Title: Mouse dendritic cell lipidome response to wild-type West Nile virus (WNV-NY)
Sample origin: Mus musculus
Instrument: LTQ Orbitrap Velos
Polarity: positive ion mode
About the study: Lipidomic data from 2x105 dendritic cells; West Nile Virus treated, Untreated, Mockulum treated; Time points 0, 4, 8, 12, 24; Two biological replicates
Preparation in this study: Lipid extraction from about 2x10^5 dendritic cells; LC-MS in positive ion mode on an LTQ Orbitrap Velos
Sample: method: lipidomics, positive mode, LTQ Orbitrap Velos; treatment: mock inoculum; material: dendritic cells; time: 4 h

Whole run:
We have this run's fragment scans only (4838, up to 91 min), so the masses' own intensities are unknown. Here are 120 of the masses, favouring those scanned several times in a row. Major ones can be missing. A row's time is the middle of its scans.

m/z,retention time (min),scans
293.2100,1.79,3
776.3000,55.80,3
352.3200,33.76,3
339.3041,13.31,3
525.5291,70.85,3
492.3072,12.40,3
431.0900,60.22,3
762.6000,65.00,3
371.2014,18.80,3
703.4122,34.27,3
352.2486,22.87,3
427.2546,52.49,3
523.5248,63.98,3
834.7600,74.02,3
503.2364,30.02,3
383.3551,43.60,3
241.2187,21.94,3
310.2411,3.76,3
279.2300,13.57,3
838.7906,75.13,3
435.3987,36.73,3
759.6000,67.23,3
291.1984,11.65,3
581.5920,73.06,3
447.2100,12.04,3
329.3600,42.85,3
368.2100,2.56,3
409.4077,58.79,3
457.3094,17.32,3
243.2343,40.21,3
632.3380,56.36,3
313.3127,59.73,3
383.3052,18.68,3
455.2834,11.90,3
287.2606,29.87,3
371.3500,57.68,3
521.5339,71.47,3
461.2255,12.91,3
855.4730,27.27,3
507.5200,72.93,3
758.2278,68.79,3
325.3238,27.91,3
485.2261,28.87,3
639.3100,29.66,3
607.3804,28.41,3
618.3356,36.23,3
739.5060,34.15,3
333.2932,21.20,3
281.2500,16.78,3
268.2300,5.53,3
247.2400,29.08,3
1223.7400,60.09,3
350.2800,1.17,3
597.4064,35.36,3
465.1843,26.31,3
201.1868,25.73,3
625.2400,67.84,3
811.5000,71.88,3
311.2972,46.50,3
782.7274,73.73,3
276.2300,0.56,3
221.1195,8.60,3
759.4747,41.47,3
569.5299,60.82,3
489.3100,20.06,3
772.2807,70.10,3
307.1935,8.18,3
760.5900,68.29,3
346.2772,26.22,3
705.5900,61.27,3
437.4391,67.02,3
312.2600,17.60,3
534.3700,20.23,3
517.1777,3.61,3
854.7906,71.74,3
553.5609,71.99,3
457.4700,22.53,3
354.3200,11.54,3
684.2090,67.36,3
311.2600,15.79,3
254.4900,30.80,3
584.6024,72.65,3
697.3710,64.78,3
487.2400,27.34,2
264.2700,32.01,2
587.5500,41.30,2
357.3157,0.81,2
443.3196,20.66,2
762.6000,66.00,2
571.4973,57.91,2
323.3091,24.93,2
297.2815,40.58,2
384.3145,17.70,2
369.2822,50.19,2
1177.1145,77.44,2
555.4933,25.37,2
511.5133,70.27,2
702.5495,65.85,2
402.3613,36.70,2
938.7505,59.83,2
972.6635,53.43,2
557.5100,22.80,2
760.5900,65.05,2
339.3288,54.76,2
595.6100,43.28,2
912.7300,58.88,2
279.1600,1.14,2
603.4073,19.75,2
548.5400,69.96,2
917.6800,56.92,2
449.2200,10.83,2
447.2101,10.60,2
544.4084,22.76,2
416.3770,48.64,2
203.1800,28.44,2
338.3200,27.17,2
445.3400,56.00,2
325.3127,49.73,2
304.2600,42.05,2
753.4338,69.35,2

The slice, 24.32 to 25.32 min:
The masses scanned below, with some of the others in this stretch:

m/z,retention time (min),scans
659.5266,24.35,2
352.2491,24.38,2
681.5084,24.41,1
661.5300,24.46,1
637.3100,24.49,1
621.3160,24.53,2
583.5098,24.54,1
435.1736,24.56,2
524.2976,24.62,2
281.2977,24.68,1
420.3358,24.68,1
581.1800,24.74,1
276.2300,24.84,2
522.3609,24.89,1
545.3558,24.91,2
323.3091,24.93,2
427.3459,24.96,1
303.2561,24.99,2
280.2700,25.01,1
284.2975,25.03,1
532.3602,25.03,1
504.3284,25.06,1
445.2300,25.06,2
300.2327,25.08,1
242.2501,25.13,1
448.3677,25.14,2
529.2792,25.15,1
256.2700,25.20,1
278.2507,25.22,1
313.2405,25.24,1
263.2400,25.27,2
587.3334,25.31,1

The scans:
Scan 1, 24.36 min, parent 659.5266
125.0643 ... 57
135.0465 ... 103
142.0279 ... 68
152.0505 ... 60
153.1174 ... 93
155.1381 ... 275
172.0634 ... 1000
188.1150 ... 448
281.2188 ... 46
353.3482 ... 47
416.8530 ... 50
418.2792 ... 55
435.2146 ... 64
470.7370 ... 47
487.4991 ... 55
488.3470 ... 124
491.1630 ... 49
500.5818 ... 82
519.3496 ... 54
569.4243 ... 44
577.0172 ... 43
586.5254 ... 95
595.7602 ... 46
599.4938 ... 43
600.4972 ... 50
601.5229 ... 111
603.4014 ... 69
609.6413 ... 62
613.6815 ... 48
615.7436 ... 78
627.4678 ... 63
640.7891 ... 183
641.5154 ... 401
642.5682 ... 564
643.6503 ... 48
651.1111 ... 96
Neutral losses: H2O to 641.5154. Low-mass fragments fit 172.0634 C8H6N5+. No confident formula. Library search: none.

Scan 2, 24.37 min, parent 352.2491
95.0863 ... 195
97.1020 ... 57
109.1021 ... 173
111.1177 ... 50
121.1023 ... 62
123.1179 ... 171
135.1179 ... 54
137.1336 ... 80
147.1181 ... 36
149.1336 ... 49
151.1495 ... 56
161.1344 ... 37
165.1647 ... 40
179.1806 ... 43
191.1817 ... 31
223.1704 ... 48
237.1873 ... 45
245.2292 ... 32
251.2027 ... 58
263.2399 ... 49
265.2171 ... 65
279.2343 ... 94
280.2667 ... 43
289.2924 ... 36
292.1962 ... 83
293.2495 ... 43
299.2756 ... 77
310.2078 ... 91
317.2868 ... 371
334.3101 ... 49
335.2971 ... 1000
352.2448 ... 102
Low-mass fragments fit 151.1495 C11H19+, 137.1336 C10H17+, 135.1179 C10H15+, 123.1179 C9H15+, 121.1023 C9H13+, 109.1021 C8H13+, 97.1020 C7H13+, 95.0863 C7H11+. No confident formula. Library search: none.

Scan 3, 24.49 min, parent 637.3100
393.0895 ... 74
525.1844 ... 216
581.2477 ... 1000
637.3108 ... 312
Neutral losses: C4H8 to 581.2477. Ranked ion formulas (unconfirmed): C33H49O10S+ 0.56. Top candidate: [M+H]+ of C33H48O10S. Under C33H49O10S+: fragment formulas: 581.2477 C29H41O10S+, 525.1844 C25H33O10S+, 393.0895 C15H21O10S+. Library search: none.

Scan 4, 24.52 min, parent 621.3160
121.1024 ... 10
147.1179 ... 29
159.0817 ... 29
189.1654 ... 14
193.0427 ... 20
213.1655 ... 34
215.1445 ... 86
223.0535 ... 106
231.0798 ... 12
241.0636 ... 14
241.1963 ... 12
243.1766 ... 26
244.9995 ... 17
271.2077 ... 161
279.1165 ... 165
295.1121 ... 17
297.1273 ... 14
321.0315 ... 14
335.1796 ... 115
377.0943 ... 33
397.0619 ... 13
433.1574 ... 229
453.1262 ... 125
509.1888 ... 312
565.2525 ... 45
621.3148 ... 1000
Ion C33H51O7P2+, likely [M+H]+ of C33H50O7P2; structure open. Likely class: Benzene and substituted derivatives.
Peak formulas, by exact mass: 147.1179: C11H15+; 159.0817: C11H11O+; 189.1654: C14H21+; 213.1655: C16H21+; 215.1445: C15H19O+; 223.0535: C11H12O3P+; 241.0636: C11H14O4P+; 243.1766: C17H23O+; 244.9995: C5H11O7P2+; 271.2077: C19H27O+; 279.1165: C15H20O3P+; 295.1121: C15H20O4P+; 297.1273: C15H22O4P+; 321.0315: C11H15O7P2+; 335.1796: C19H28O3P+; 377.0943: C15H23O7P2+; 397.0619: C17H19O7P2+; 433.1574: C19H31O7P2+ (C14H20 lost); 453.1262: C21H27O7P2+ (C12H24 lost); 509.1888: C25H35O7P2+ (C8H16 lost); 565.2525: C29H43O7P2+ (C4H8 lost); 621.3148: C33H51O7P2+ (precursor)

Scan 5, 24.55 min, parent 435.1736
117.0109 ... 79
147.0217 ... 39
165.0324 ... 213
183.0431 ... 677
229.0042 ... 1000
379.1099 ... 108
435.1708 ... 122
Ion C19H33O7P2+, likely [M+H]+ of C19H32O7P2; structure open. Likely class: Benzene and substituted derivatives.
Structure candidates for C19H32O7P2 [M+H]+, most likely first: CC(C)(C)c1ccc(OP2OCC(CO)(COP(O)O)CO2)c(C(C)(C)C)c1 (in silico), p=20%; not listed, p=80%
Peak formulas, by exact mass: 165.0324: C5H10O4P+; 229.0042: C5H11O6P2+; 379.1099: C15H25O7P2+ (C4H8 lost); 435.1708: C19H33O7P2+ (precursor)

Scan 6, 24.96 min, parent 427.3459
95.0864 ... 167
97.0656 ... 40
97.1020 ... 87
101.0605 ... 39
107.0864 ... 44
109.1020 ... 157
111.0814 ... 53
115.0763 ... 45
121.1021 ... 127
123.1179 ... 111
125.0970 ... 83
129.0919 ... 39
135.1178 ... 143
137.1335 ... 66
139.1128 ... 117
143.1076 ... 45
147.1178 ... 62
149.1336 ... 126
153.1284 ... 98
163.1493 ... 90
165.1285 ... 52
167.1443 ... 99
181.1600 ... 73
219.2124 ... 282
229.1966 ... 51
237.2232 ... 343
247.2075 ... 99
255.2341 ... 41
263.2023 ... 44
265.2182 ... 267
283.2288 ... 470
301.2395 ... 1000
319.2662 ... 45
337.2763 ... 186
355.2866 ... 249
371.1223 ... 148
Ion C25H47O5+, likely [M+H]+ of C25H46O5; structure open.
Peak formulas, by exact mass: 95.0864: C7H11+; 97.1020: C7H13+; 107.0864: C8H11+; 109.1020: C8H13+; 111.0814: C7H11O+; 115.0763: C6H11O2+; 121.1021: C9H13+; 123.1179: C9H15+; 125.0970: C8H13O+; 135.1178: C10H15+; 137.1335: C10H17+; 139.1128: C9H15O+; 143.1076: C8H15O2+; 147.1178: C11H15+; 149.1336: C11H17+; 153.1284: C10H17O+; 163.1493: C12H19+; 165.1285: C11H17O+; 167.1443: C11H19O+; 181.1600: C12H21O+; 219.2124: C16H27+; 229.1966: C17H25+; 237.2232: C16H29O+ (C9H18O4 lost); 255.2341: C16H31O2+ (C9H16O3 lost); 265.2182: C17H29O2+ (C8H18O3 lost); 283.2288: C17H31O3+ (C8H16O2 lost); 301.2395: C17H33O4+ (C8H14O lost); 337.2763: C21H37O3+ (C4H10O2 lost); 355.2866: C21H39O4+ (C4H8O lost)

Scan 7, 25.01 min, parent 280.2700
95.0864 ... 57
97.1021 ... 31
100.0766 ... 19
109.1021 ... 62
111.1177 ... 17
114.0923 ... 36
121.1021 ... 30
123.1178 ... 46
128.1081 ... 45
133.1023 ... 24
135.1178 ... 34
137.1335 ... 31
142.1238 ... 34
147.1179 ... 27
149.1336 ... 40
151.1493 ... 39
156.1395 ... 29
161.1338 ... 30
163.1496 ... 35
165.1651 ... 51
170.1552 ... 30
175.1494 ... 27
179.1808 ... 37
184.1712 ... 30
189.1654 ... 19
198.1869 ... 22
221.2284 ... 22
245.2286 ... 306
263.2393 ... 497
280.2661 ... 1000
No confident formula. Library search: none.

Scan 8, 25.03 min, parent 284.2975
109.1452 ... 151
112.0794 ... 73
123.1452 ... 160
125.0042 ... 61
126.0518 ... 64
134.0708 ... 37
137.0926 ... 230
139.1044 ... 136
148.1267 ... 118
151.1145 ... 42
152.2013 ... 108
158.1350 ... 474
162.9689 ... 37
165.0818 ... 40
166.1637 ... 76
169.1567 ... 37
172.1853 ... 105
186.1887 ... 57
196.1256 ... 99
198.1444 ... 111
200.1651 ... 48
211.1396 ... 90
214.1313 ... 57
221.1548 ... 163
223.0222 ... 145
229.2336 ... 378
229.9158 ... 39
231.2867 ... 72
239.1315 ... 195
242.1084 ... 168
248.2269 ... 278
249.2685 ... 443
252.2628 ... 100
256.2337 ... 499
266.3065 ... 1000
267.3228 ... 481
Best ion formula, uncertain: C18H38NO+.

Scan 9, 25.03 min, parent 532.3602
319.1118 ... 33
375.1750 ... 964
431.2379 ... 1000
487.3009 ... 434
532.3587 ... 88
Neutral losses: C2H7N to 487.3009. Ranked ion formulas (unconfirmed): C31H51NO4P+ 0.20. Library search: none.

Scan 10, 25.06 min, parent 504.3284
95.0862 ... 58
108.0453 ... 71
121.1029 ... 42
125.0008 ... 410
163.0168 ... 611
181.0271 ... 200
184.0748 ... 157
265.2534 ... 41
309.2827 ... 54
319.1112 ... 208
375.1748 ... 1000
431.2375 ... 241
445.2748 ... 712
Low-mass fragments fit 108.0453 C6H6NO+, 95.0862 C7H11+. No confident formula. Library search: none.

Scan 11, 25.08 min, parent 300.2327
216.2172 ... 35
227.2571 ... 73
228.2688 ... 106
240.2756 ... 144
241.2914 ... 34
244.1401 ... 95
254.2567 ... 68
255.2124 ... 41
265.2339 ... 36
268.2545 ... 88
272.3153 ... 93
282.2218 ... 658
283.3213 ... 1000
Best ion formula, uncertain: C18H31NNaO+. Another ion of the same compound would help confirm this.

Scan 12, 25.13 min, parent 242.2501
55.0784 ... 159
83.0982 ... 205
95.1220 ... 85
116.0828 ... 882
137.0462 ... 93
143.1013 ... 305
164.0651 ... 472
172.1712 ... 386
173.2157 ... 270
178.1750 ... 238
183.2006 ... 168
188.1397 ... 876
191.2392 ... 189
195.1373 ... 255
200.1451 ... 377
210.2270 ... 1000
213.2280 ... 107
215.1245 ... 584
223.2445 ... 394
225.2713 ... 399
Low-mass fragments fit 172.1712 C10H22NO+. No confident formula. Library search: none.

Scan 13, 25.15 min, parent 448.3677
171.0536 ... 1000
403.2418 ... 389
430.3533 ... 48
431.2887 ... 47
Best ion formula, uncertain: C24H50NO6+. A better scan would help confirm this.

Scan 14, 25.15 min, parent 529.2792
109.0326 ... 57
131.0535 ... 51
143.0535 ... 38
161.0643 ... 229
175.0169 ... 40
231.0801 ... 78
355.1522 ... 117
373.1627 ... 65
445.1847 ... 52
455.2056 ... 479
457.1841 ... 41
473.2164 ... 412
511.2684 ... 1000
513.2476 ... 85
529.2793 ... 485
Neutral losses: H2O to 511.2684, C4H8 to 473.2164. Ranked ion formulas (unconfirmed): C27H46O6PS+ 0.36; C32H42NaO3S+ 0.26. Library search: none.

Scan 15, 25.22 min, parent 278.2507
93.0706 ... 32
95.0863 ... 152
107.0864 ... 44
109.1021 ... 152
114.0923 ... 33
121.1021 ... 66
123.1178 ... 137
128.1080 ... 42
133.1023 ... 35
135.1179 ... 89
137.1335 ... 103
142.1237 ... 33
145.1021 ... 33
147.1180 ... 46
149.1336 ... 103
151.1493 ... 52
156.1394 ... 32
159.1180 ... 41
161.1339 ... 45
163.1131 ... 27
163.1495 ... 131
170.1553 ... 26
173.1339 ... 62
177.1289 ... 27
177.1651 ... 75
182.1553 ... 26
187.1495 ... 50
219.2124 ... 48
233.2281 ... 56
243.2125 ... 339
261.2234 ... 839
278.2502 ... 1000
Ion formula C18H32NO+; adduct and structure open.
Peak formulas, by exact mass: 95.0863: C7H11+ (C11H21NO lost); 107.0864: C8H11+ (C10H21NO lost); 109.1021: C8H13+ (C10H19NO lost); 121.1021: C9H13+ (C9H19NO lost); 123.1178: C9H15+ (C9H17NO lost); 128.1080: C7H14NO+ (C11H18 lost); 133.1023: C10H13+ (C8H19NO lost); 135.1179: C10H15+ (C8H17NO lost); 137.1335: C10H17+ (C8H15NO lost); 147.1180: C11H15+ (C7H17NO lost); 149.1336: C11H17+ (C7H15NO lost); 151.1493: C11H19+ (C7H13NO lost); 161.1339: C12H17+ (C6H15NO lost); 163.1495: C12H19+ (C6H13NO lost); 177.1651: C13H21+ (C5H11NO lost); 219.2124: C16H27+ (C2H5NO lost); 233.2281: C17H29+ (CH3NO lost); 243.2125: C18H27+ (H2O + NH3 lost); 261.2234: C18H29O+ (NH3 lost); 278.2502: C18H32NO+ (precursor)

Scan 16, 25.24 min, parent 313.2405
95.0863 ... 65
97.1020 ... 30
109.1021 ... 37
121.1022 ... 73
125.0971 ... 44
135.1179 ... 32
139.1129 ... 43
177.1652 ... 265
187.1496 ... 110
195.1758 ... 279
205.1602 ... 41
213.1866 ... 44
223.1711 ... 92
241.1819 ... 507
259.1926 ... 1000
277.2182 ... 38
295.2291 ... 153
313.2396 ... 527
Best ion formula, uncertain: C18H33O4+.
Structure candidates for C18H32O4 [M+H]+, most likely first: 1,6-dioxacycloicosane-7,20-dione, O=C1CCCCCCCCCCCCC(=O)OCCCCO1, p=22%; not listed, p=78%
Peak formulas, by exact mass: 95.0863: C7H11+; 121.1022: C9H13+ (C9H20O4 lost); 125.0971: C8H13O+ (C10H20O3 lost); 139.1129: C9H15O+ (C9H18O3 lost); 177.1652: C13H21+ (C5H12O4 lost); 195.1758: C13H23O+ (C5H10O3 lost); 213.1866: C13H25O2+ (C5H8O2 lost); 223.1711: C14H23O2+ (C4H10O2 lost); 241.1819: C14H25O3+ (C4H8O lost); 259.1926: C14H27O4+ (C4H6 lost); 295.2291: C18H31O3+ (H2O lost); 313.2396: C18H33O4+ (precursor)

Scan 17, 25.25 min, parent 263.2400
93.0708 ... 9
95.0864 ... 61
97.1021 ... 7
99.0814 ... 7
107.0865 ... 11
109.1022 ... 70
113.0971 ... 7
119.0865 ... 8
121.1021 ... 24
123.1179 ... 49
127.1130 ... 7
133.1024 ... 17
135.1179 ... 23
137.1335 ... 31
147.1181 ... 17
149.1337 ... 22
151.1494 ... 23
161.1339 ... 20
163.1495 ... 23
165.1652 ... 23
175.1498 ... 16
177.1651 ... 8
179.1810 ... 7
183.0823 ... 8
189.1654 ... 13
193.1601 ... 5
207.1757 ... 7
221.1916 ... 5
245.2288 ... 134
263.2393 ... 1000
Ion formula C18H31O+; adduct and structure open. Likely class: Fatty Acyls.
Peak formulas, by exact mass: 93.0708: C7H9+ (C11H22O lost); 95.0864: C7H11+ (C11H20O lost); 97.1021: C7H13+ (C11H18O lost); 99.0814: C6H11O+ (C12H20 lost); 107.0865: C8H11+ (C10H20O lost); 109.1022: C8H13+ (C10H18O lost); 113.0971: C7H13O+ (C11H18 lost); 119.0865: C9H11+ (C9H20O lost); 121.1021: C9H13+ (C9H18O lost); 123.1179: C9H15+ (C9H16O lost); 127.1130: C8H15O+ (C10H16 lost); 133.1024: C10H13+ (C8H18O lost); 135.1179: C10H15+ (C8H16O lost); 137.1335: C10H17+ (C8H14O lost); 147.1181: C11H15+ (C7H16O lost); 149.1337: C11H17+ (C7H14O lost); 151.1494: C11H19+ (C7H12O lost); 161.1339: C12H17+ (C6H14O lost); 163.1495: C12H19+ (C6H12O lost); 165.1652: C12H21+ (C6H10O lost); 175.1498: C13H19+ (C5H12O lost); 177.1651: C13H21+ (C5H10O lost); 179.1810: C13H23+ (C5H8O lost); 189.1654: C14H21+ (C4H10O lost); 207.1757: C14H23O+ (C4H8 lost); 245.2288: C18H29+ (H2O lost); 263.2393: C18H31O+ (precursor)

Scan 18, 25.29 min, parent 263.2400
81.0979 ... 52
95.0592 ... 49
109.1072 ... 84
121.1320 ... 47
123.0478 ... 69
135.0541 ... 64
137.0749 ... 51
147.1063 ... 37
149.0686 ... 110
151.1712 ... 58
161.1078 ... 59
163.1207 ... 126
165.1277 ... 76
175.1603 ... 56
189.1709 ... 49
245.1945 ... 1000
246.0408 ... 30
Ion formula C18H31O+; adduct and structure open. A better scan would help confirm this. Some main peaks are unassigned, so the spectrum may be mixed.

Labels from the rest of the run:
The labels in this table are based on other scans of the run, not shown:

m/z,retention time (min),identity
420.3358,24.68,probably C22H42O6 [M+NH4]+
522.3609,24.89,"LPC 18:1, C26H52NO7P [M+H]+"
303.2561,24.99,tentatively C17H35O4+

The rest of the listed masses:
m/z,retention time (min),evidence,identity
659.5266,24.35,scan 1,unknown
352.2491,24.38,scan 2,unknown
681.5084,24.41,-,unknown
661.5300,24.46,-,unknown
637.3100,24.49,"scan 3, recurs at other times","unknown (perhaps background, or a peak's tail)"
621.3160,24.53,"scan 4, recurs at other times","probably C33H50O7P2 [M+H]+ (perhaps background, or a peak's tail)"
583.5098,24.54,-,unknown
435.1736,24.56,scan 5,probably C19H32O7P2 [M+H]+
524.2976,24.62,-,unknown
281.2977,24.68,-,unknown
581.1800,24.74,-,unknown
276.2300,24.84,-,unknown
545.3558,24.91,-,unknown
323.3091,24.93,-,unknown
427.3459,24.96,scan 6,probably C25H46O5 [M+H]+
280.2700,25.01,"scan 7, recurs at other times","unknown (perhaps background, or a peak's tail)"
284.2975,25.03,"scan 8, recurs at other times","tentatively C18H38NO+ (perhaps background, or a peak's tail)"
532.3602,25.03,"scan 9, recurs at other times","unknown (perhaps background, or a peak's tail)"
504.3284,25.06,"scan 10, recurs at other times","unknown (perhaps background, or a peak's tail)"
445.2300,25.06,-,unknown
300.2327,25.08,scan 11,tentatively C18H31NNaO+
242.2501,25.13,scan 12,unknown
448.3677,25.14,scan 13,tentatively C24H50NO6+
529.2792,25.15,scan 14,unknown
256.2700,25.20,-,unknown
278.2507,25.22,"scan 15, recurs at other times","C18H32NO+ (perhaps background, or a peak's tail)"
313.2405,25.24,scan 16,tentatively C18H33O4+
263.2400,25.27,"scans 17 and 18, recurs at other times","C18H31O+ (perhaps background, or a peak's tail)"
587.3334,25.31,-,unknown